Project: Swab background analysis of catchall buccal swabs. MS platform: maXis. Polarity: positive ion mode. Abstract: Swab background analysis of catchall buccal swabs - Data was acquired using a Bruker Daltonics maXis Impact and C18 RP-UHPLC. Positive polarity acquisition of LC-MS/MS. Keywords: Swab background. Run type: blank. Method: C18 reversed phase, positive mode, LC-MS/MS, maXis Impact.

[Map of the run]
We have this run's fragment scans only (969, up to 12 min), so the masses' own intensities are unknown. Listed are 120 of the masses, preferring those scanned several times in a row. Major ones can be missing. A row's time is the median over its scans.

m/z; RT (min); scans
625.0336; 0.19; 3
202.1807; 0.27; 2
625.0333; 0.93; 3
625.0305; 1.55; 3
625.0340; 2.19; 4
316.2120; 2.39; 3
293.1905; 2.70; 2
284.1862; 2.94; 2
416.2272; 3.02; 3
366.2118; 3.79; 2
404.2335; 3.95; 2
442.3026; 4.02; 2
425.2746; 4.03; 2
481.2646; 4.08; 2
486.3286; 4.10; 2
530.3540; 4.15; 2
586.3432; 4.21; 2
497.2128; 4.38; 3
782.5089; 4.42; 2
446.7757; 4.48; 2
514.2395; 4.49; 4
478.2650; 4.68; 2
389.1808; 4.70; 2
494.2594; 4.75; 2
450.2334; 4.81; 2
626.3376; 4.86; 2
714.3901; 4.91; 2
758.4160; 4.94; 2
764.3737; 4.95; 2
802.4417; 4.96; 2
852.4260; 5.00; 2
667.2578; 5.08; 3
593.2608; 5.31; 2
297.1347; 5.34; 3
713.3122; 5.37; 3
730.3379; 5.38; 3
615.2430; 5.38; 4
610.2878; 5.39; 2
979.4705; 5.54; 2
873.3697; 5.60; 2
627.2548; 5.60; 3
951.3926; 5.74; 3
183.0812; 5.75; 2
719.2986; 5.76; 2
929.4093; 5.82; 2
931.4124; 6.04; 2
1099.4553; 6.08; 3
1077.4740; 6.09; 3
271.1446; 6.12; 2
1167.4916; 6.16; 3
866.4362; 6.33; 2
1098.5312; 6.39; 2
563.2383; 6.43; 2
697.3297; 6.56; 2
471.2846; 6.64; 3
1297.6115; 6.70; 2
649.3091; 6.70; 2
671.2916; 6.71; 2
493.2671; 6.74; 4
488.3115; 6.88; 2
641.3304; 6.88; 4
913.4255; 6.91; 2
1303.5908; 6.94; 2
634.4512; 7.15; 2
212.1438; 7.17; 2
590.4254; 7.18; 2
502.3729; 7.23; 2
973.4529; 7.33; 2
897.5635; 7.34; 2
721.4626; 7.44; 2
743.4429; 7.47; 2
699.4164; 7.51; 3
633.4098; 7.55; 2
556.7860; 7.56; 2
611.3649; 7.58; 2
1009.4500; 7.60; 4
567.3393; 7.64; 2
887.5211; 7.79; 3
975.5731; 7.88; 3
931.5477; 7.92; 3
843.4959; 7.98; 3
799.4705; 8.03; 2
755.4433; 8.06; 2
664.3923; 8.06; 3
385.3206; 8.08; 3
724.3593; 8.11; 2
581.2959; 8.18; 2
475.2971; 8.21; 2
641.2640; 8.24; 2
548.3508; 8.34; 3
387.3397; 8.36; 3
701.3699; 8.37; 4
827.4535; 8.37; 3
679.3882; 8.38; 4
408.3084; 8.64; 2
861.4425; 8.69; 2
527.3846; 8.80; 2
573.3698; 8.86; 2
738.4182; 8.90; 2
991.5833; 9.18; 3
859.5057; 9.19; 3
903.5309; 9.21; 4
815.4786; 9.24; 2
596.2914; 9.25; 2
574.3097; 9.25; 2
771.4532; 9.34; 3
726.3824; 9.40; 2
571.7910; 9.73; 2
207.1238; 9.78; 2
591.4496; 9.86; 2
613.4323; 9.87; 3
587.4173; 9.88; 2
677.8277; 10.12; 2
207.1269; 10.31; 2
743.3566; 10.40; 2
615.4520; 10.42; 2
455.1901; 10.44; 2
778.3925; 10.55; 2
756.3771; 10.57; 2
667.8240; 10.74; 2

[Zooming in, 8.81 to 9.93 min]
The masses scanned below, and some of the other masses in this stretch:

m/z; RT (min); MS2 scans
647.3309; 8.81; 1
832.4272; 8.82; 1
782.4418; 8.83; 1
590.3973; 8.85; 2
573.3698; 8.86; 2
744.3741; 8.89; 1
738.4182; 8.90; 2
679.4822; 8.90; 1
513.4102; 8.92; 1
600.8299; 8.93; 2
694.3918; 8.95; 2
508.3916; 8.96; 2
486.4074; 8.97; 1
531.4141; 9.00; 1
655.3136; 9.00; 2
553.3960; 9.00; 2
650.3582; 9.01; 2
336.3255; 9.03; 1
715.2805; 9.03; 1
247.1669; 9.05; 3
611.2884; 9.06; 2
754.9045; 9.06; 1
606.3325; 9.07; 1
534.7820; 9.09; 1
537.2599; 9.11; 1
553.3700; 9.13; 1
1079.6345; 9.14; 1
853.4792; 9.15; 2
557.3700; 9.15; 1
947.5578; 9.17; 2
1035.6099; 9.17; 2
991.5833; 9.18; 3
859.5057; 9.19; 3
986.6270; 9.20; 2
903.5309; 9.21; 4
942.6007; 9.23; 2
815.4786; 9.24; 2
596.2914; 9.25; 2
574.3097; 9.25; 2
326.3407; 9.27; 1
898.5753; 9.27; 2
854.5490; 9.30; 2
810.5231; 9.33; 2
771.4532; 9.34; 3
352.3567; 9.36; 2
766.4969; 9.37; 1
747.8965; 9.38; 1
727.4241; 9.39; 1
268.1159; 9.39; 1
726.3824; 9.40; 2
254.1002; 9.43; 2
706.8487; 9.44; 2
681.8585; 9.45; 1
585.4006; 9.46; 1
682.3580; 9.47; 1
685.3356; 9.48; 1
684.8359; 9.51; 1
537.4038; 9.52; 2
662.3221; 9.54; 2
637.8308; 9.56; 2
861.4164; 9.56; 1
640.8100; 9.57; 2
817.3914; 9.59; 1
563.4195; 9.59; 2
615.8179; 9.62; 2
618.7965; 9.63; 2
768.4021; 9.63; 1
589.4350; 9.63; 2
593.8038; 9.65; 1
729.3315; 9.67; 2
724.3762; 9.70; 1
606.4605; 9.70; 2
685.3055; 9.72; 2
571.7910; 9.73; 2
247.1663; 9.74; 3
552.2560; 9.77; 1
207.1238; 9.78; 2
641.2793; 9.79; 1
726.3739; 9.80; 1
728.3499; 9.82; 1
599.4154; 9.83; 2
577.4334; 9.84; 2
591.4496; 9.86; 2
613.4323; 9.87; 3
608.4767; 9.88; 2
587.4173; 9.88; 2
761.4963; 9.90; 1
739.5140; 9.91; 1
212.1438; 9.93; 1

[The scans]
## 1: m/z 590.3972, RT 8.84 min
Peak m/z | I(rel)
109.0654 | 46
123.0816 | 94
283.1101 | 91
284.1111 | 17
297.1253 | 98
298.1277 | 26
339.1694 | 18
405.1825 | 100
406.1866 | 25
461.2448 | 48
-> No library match. Ranked ion formulas (unconfirmed): C29H56N3O9+ 0.16.

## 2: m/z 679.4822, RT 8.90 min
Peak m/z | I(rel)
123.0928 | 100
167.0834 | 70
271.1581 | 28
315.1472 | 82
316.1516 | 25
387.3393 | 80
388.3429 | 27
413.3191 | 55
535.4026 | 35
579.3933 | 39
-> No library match. No confident formula. By mass alone: 123.0928 C7H11N2+.

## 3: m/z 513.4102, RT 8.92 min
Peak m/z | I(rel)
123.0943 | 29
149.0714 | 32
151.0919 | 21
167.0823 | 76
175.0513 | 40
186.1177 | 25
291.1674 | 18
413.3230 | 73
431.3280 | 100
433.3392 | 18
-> Ion formula probably C32H53N2O3+. Another ion of the same compound would help confirm this.
Peak assignments:
- 149.0714: C8H9N2O+
- 167.0823: C8H11N2O2+
- 175.0513: C9H7N2O2+
- 291.1674: C16H23N2O3+
- 413.3230: C31H41+
- 433.3392: C26H45N2O3+ (loss of C6H8)

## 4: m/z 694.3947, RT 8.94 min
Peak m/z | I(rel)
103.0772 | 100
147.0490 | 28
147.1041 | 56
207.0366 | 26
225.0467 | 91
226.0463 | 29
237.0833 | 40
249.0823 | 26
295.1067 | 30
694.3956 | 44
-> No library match. No confident formula. By mass alone: 103.0772 C5H11O2+.

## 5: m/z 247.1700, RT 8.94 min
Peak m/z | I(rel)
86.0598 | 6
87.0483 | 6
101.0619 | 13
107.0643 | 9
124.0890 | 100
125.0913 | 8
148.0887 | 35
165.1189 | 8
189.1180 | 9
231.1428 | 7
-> Ion formula probably C16H23O2+.

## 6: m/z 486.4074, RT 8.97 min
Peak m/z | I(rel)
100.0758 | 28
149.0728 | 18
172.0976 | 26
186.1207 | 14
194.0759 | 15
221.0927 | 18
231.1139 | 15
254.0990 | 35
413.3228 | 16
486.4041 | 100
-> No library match. No confident formula.

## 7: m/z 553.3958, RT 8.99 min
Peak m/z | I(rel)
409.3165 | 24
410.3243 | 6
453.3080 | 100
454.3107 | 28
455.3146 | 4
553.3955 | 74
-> C32H54N2NaO4+; most likely C32H54N2O4 as [M+Na]+. No structure assigned. Another ion of the same compound would help confirm this.

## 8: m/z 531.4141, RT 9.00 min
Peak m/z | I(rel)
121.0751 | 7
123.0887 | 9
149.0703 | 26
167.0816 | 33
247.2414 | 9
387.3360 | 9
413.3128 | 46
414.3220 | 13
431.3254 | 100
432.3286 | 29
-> Comes out with scan 7, and the two masses fit one molecule, C32H54N2O4, as [M+Na]+ there and [M+H]+ here. That would make the ion C32H55N2O4+.
Peak assignments:
- 121.0751: C7H9N2+
- 149.0703: C8H9N2O+
- 167.0816: C8H11N2O2+
- 247.2414: C18H31+
- 387.3360: C25H43N2O+
- 413.3128: C26H41N2O2+
- 431.3254: C26H43N2O3+

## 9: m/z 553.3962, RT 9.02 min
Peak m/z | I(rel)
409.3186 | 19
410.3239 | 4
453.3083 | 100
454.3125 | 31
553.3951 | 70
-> C32H54N2NaO4+; most likely C32H54N2O4 as [M+Na]+. No structure assigned. Another ion of the same compound would help confirm this.

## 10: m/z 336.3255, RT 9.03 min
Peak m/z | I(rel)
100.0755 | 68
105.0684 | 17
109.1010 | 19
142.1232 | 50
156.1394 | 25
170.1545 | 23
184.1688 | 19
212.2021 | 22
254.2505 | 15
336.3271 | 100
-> C22H42NO+; most likely C22H41NO as [M+H]+. No structure assigned.
Peak assignments:
- 100.0755: C5H10NO+
- 105.0684: C8H9+
- 109.1010: C8H13+
- 142.1232: C8H16NO+
- 156.1394: C9H18NO+
- 170.1545: C10H20NO+
- 184.1688: C11H22NO+
- 212.2021: C13H26NO+
- 254.2505: C16H32NO+ (loss of C6H10)
- 336.3271: C22H42NO+ (precursor)
Candidates for C22H41NO [M+H]+, with the chance of each:
- N-butyloctadeca-9,12-dienamide, CCCCCC=CCC=CCCCCCCCC(=O)NCCCC (0.20)
- N-pentylheptadeca-9,12-dienamide, CCCCC=CCC=CCCCCCCCC(=O)NCCCCC (0.15)
- N-[(9Z,12Z)-octadeca-9,12-dienyl]butanamide, CCCCCC=CCC=CCCCCCCCCNC(=O)CCC (0.11)
- other (0.54)

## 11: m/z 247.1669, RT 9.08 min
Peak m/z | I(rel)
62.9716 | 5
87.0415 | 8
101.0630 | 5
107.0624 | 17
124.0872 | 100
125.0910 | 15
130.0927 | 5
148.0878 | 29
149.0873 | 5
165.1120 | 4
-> Ion formula probably C12H19N6+.
Peak assignments:
- 107.0624: C6H7N2+
- 124.0872: C6H10N3+
- 148.0878: C8H10N3+ (loss of C4H9N3)
- 165.1120: C8H13N4+ (loss of C4H6N2)

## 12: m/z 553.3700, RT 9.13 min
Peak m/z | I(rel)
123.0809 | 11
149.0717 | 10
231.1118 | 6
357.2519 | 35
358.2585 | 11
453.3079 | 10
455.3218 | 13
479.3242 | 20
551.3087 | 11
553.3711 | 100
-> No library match. No confident formula.

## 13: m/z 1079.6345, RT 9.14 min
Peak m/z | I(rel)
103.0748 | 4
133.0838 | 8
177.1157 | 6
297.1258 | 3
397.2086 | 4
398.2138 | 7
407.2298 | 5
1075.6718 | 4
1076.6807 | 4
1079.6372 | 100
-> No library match. No confident formula.

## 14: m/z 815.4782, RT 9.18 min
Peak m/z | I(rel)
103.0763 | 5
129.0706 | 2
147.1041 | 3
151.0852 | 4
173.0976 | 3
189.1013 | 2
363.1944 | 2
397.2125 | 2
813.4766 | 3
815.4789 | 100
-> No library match. No confident formula. By mass alone: 129.0706 C10H9+.

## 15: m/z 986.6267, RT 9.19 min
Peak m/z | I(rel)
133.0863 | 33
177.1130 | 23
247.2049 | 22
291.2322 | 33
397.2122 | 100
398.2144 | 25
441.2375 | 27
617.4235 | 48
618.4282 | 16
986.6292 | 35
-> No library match. No confident formula.

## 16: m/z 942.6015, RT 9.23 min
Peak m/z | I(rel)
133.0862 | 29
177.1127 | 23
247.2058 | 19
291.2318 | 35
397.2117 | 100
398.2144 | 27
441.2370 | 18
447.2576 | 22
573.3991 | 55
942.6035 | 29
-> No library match. No confident formula.

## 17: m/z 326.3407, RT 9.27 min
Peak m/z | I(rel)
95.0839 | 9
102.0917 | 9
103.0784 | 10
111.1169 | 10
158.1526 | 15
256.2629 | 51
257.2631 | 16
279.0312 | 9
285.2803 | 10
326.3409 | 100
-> Ion formula probably C21H44NO+.

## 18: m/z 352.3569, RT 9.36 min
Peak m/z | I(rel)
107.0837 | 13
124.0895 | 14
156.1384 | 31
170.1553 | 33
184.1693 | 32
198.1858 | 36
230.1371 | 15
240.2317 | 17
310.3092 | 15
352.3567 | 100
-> [M+H]+ of C23H45NO; probably amylamine-C18:1, CCCCCCCCC=CCCCCCCCC(=O)NCCCCC or a near isomer.
Peak assignments:
- 156.1384: C9H18NO+
- 170.1553: C10H20NO+
- 184.1693: C11H22NO+
- 198.1858: C12H24NO+
- 240.2317: C15H30NO+
- 310.3092: C20H40NO+ (loss of C3H6)
- 352.3567: C23H46NO+ (precursor)
Candidates for C23H45NO [M+H]+, with the chance of each:
- amylamine-C18:1, CCCCCCCCC=CCCCCCCCC(=O)NCCCCC (0.21)
- other (0.79)

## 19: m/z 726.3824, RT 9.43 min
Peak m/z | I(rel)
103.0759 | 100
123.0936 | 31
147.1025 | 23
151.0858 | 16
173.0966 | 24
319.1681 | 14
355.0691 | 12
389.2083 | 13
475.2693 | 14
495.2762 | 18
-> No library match. Ranked ion formulas (unconfirmed): C31H52N9O11+ 0.10. By mass alone: 123.0936 C7H11N2+.

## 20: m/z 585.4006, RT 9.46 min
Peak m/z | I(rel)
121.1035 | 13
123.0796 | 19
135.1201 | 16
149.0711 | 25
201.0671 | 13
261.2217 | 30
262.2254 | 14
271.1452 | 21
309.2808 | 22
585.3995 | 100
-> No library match. No confident formula.

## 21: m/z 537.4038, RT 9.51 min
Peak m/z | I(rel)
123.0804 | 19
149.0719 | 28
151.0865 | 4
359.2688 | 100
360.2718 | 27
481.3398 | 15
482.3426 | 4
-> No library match. Ranked ion formulas (unconfirmed): C34H53N2O3+ 0.40. Neutral losses: C4H8 to 481.3398.

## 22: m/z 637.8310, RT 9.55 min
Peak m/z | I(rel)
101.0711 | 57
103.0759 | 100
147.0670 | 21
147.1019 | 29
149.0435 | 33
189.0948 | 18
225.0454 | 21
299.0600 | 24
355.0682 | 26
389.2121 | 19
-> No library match. No confident formula. By mass alone: 101.0711 C4H9N2O+.

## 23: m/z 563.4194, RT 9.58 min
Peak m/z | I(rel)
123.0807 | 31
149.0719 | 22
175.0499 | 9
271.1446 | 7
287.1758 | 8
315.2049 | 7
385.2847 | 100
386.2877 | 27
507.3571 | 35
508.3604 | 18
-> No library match. Ranked ion formulas (unconfirmed): C36H55N2O3+ 0.15. Neutral losses: C4H8 to 507.3571.

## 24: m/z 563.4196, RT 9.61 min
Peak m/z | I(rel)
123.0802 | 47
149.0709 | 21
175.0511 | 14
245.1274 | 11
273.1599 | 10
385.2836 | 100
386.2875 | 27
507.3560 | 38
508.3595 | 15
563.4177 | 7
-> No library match. Ranked ion formulas (unconfirmed): C36H55N2O3+ 0.19. Neutral losses: C4H8 to 507.3560.

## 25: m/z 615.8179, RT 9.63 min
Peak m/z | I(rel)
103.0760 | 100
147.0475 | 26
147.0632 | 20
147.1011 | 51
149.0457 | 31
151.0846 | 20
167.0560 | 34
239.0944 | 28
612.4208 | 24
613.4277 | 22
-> Likely siloxane background ion. This scan alone may not settle the call.

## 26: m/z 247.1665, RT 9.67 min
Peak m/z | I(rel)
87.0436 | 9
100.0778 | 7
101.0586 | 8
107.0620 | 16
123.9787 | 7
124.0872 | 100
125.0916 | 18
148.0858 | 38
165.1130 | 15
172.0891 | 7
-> Ion formula probably C12H19N6+.
Peak assignments:
- 107.0620: C6H7N2+
- 124.0872: C6H10N3+
- 148.0858: C8H10N3+ (loss of C4H9N3)
- 165.1130: C8H13N4+ (loss of C4H6N2)
- 172.0891: C10H10N3+ (loss of C2H9N3)

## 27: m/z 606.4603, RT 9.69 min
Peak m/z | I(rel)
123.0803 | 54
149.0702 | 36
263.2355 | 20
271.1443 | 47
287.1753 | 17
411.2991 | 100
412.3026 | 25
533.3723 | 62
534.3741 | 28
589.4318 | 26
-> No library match. Ranked ion formulas (unconfirmed): C38H60N3O3+ 0.27. Neutral losses: NH3 to 589.4318.

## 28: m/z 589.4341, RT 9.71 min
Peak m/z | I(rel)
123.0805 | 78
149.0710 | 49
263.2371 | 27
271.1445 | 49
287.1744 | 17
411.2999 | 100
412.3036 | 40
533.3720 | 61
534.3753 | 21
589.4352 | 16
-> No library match. No confident formula. Neutral losses: C4H8 to 533.3720.

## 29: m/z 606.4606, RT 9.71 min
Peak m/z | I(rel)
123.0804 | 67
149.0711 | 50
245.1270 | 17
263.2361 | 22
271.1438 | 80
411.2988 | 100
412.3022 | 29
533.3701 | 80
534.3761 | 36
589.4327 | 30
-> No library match. Ranked ion formulas (unconfirmed): C38H60N3O3+ 0.30. Neutral losses: NH3 to 589.4327.

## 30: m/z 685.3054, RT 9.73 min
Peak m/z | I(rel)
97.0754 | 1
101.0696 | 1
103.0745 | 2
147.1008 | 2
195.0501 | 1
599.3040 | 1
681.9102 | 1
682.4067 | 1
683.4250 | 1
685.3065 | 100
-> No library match. No confident formula. Neutral losses: C3H2O3 to 599.3040. By mass alone: 101.0696 C4H9N2O+.

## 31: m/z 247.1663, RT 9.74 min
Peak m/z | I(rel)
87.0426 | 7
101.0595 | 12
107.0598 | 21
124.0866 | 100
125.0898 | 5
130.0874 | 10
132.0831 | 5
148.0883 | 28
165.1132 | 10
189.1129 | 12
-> The ion at 124.0866 would be the monomer if this is a proton-bound dimer. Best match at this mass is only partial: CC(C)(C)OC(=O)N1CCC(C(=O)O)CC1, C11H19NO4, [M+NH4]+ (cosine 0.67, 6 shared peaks). Ranked ion formulas (unconfirmed): C11H23N2O4+ 0.61; C16H23O2+ 0.17. If C11H23N2O4+: assigned product ions: 189.1129 C9H17O4+, 165.1132 C7H17O4+, 130.0874 C6H12NO2+, 107.0598 C6H7N2+, 101.0595 C5H9O2+, 87.0426 C4H7O2+.

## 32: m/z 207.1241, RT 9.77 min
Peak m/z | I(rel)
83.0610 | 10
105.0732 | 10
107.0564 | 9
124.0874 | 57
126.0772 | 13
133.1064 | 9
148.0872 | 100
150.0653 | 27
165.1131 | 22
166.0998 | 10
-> Ion formula probably C10H15N4O+. This scan alone may not settle the call.
Peak assignments:
- 83.0610: C4H7N2+
- 124.0874: C6H10N3+ (loss of C4H5NO)
- 148.0872: C8H10N3+ (loss of C2H5NO)
- 150.0653: C7H8N3O+ (loss of C3H7N)
- 165.1131: C8H13N4+ (loss of C2H2O)

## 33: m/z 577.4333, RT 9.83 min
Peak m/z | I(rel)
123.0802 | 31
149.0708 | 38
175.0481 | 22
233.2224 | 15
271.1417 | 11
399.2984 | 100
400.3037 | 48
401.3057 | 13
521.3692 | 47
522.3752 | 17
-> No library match. No confident formula. Neutral losses: C4H8 to 521.3692.

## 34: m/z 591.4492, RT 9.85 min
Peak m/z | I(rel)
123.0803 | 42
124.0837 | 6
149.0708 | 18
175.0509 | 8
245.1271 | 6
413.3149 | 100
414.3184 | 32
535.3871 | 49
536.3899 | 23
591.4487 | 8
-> C38H59N2O3+; most likely C38H58N2O3 as [M+H]+. No structure assigned.
Peak assignments:
- 123.0803: C8H11O+
- 149.0708: C8H9N2O+
- 175.0509: C9H7N2O2+
- 245.1271: C14H17N2O2+
- 413.3149: C26H41N2O2+
- 535.3871: C34H51N2O3+ (loss of C4H8)
- 591.4487: C38H59N2O3+ (precursor)

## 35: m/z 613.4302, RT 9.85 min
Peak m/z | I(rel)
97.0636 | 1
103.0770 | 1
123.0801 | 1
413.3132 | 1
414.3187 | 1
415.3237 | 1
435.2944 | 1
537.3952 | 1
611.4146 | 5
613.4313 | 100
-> Appears at about the same time as scan 34, and together they fit one molecule, C38H58N2O3, as [M+H]+ there and [M+Na]+ here. The ion is then C38H58N2NaO3+.
Peak assignments:
- 103.0770: C5H11O2+
- 613.4313: C38H58N2NaO3+ (precursor)

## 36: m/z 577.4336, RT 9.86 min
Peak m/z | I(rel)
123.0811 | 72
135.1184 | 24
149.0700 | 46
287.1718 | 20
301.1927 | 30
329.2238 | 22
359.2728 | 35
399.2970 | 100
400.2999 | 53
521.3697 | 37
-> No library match. No confident formula. Neutral losses: C4H8 to 521.3697. By mass alone: 135.1184 C10H15+.

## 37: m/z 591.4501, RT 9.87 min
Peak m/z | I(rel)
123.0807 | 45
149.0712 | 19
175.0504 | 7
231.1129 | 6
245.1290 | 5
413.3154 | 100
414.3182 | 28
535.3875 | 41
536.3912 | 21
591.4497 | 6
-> C38H59N2O3+; most likely C38H58N2O3 as [M+H]+. No structure assigned.
Peak assignments:
- 123.0807: C8H11O+
- 149.0712: C8H9N2O+
- 175.0504: C9H7N2O2+
- 231.1129: C13H15N2O2+
- 245.1290: C14H17N2O2+
- 413.3154: C26H41N2O2+
- 535.3875: C34H51N2O3+ (loss of C4H8)
- 591.4497: C38H59N2O3+ (precursor)

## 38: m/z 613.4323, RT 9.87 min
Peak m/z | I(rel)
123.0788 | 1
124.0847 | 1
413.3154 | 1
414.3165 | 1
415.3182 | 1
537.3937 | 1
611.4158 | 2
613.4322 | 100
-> Comes out with scan 34, and the two masses fit one molecule, C38H58N2O3, as [M+H]+ there and [M+Na]+ here. So this ion is probably C38H58N2NaO3+.

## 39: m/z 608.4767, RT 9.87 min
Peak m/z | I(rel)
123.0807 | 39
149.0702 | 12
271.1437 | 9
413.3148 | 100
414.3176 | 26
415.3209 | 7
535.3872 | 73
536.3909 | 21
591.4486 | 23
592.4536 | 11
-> Appears at about the same time as scan 34, and the two masses fit one molecule, C38H58N2O3, as [M+H]+ there and [M+NH4]+ here. That would make the ion C38H62N3O3+.
Peak assignments:
- 123.0807: C8H11O+
- 149.0702: C8H9N2O+
- 271.1437: C16H19N2O2+
- 413.3148: C26H41N2O2+
- 535.3872: C34H51N2O3+ (loss of C4H11N)
- 591.4486: C38H59N2O3+ (loss of NH3)

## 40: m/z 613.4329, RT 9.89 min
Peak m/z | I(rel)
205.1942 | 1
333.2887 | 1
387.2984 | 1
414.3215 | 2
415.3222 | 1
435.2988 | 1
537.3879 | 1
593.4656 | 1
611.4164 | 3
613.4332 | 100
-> Elutes with scan 34, and the two masses fit one molecule, C38H58N2O3, as [M+H]+ there and [M+Na]+ here. The ion is then C38H58N2NaO3+.

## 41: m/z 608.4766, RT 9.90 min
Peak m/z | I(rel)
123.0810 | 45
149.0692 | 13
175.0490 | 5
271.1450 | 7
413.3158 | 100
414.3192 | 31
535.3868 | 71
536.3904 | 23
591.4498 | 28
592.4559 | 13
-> Appears at about the same time as scan 34, and the two masses fit one molecule, C38H58N2O3, as [M+H]+ there and [M+NH4]+ here. The ion is then C38H62N3O3+.
Peak assignments:
- 123.0810: C8H11O+
- 175.0490: C9H7N2O2+
- 271.1450: C16H19N2O2+
- 413.3158: C26H41N2O2+
- 535.3868: C34H51N2O3+ (loss of C4H11N)
- 591.4498: C38H59N2O3+ (loss of NH3)

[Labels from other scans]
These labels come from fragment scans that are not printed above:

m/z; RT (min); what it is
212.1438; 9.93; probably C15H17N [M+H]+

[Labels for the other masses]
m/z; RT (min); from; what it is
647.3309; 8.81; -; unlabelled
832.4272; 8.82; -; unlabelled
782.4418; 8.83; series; likely an ethoxylated polymer, in a series 44.026 Da apart in neutral mass
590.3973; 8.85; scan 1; unlabelled
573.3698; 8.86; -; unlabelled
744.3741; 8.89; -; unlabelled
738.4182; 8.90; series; likely an ethoxylated polymer, in a series 44.026 Da apart in neutral mass
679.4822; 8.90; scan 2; unlabelled
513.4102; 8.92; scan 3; tentatively C32H53N2O3+
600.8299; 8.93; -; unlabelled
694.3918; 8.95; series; likely an ethoxylated polymer, in a series 44.026 Da apart in neutral mass
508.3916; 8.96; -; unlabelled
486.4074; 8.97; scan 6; unlabelled
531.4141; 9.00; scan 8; probably C32H54N2O4 [M+H]+
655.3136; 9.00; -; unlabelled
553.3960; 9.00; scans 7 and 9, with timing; probably [M+Na]+ of the molecule that gives 531.4141 (C32H54N2O4)
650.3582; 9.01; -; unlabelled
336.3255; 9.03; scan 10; probably C22H41NO [M+H]+
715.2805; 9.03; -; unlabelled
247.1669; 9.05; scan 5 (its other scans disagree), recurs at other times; tentatively C16H23O2+ (perhaps background, or a peak's tail)
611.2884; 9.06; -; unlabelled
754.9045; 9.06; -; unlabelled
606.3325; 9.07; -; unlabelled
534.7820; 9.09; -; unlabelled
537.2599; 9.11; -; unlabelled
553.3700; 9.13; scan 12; unlabelled
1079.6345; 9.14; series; likely an ethoxylated polymer, in a series 44.026 Da apart in neutral mass
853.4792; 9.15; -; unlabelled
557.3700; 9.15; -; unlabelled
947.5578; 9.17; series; likely an ethoxylated polymer, in a series 44.026 Da apart in neutral mass
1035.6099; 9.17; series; likely an ethoxylated polymer, in a series 44.026 Da apart in neutral mass
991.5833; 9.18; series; likely an ethoxylated polymer, in a series 44.026 Da apart in neutral mass
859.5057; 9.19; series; likely an ethoxylated polymer, in a series 44.026 Da apart in neutral mass
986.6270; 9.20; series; likely an ethoxylated polymer, in a series 44.026 Da apart in neutral mass
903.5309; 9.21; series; likely an ethoxylated polymer, in a series 44.026 Da apart in neutral mass
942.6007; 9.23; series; likely an ethoxylated polymer, in a series 44.026 Da apart in neutral mass
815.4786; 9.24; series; likely an ethoxylated polymer, in a series 44.026 Da apart in neutral mass
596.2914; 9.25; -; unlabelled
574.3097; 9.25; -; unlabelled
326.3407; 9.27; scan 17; tentatively C21H44NO+
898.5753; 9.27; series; likely an ethoxylated polymer, in a series 44.026 Da apart in neutral mass
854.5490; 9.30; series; likely an ethoxylated polymer, in a series 44.026 Da apart in neutral mass
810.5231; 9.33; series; likely an ethoxylated polymer, in a series 44.026 Da apart in neutral mass
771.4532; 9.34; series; likely an ethoxylated polymer, in a series 44.026 Da apart in neutral mass
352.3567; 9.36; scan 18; likely amylamine-C18:1 or an isomer, C23H45NO [M+H]+, usually a lab contaminant
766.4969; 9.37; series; likely an ethoxylated polymer, in a series 44.026 Da apart in neutral mass
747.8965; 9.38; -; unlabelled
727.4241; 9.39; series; likely an ethoxylated polymer, in a series 44.026 Da apart in neutral mass
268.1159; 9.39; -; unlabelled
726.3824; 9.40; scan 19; unlabelled
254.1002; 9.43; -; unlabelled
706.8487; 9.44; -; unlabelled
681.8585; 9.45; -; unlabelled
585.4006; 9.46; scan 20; unlabelled
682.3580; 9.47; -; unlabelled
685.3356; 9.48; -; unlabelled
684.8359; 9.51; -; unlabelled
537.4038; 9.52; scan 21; unlabelled
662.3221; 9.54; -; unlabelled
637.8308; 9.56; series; likely an ethoxylated polymer, in a series 44.026 Da apart in neutral mass
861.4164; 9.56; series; likely an ethoxylated polymer, in a series 44.026 Da apart in neutral mass
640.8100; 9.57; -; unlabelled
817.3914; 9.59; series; likely an ethoxylated polymer, in a series 44.026 Da apart in neutral mass
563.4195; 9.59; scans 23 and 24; unlabelled
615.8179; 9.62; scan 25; probably a siloxane background ion, in a PEG-type series, so probably a contaminant
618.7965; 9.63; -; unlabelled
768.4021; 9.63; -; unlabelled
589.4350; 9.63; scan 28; unlabelled
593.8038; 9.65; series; likely an ethoxylated polymer, in a series 44.026 Da apart in neutral mass
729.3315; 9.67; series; likely an ethoxylated polymer, in a series 44.026 Da apart in neutral mass
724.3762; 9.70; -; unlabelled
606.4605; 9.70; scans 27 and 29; unlabelled
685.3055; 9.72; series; likely an ethoxylated polymer, in a series 44.026 Da apart in neutral mass
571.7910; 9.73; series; likely an ethoxylated polymer, in a series 44.026 Da apart in neutral mass
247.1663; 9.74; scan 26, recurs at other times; tentatively C12H19N6+ (perhaps background, or a peak's tail)
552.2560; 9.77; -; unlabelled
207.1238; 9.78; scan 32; tentatively C10H15N4O+
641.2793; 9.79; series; likely an ethoxylated polymer, in a series 44.026 Da apart in neutral mass
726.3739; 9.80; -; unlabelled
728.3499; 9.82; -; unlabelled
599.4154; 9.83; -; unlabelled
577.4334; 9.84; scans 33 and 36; unlabelled
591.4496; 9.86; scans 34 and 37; probably C38H58N2O3 [M+H]+
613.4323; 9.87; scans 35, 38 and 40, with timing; probably [M+Na]+ of the molecule that gives 591.4496 (C38H58N2O3)
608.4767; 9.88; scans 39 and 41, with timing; probably [M+NH4]+ of the molecule that gives 591.4496 (C38H58N2O3)
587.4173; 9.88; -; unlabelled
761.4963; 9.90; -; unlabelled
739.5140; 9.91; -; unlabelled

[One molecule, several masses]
- At 9.00 min, 2 masses probably come from one molecule, C32H54N2O4: 531.4141 [M+H]+ and 553.3960 [M+Na]+.
- At 9.86 min, 3 masses probably come from one molecule, C38H58N2O3: 591.4496 [M+H]+, 613.4323 [M+Na]+ and 608.4767 [M+NH4]+.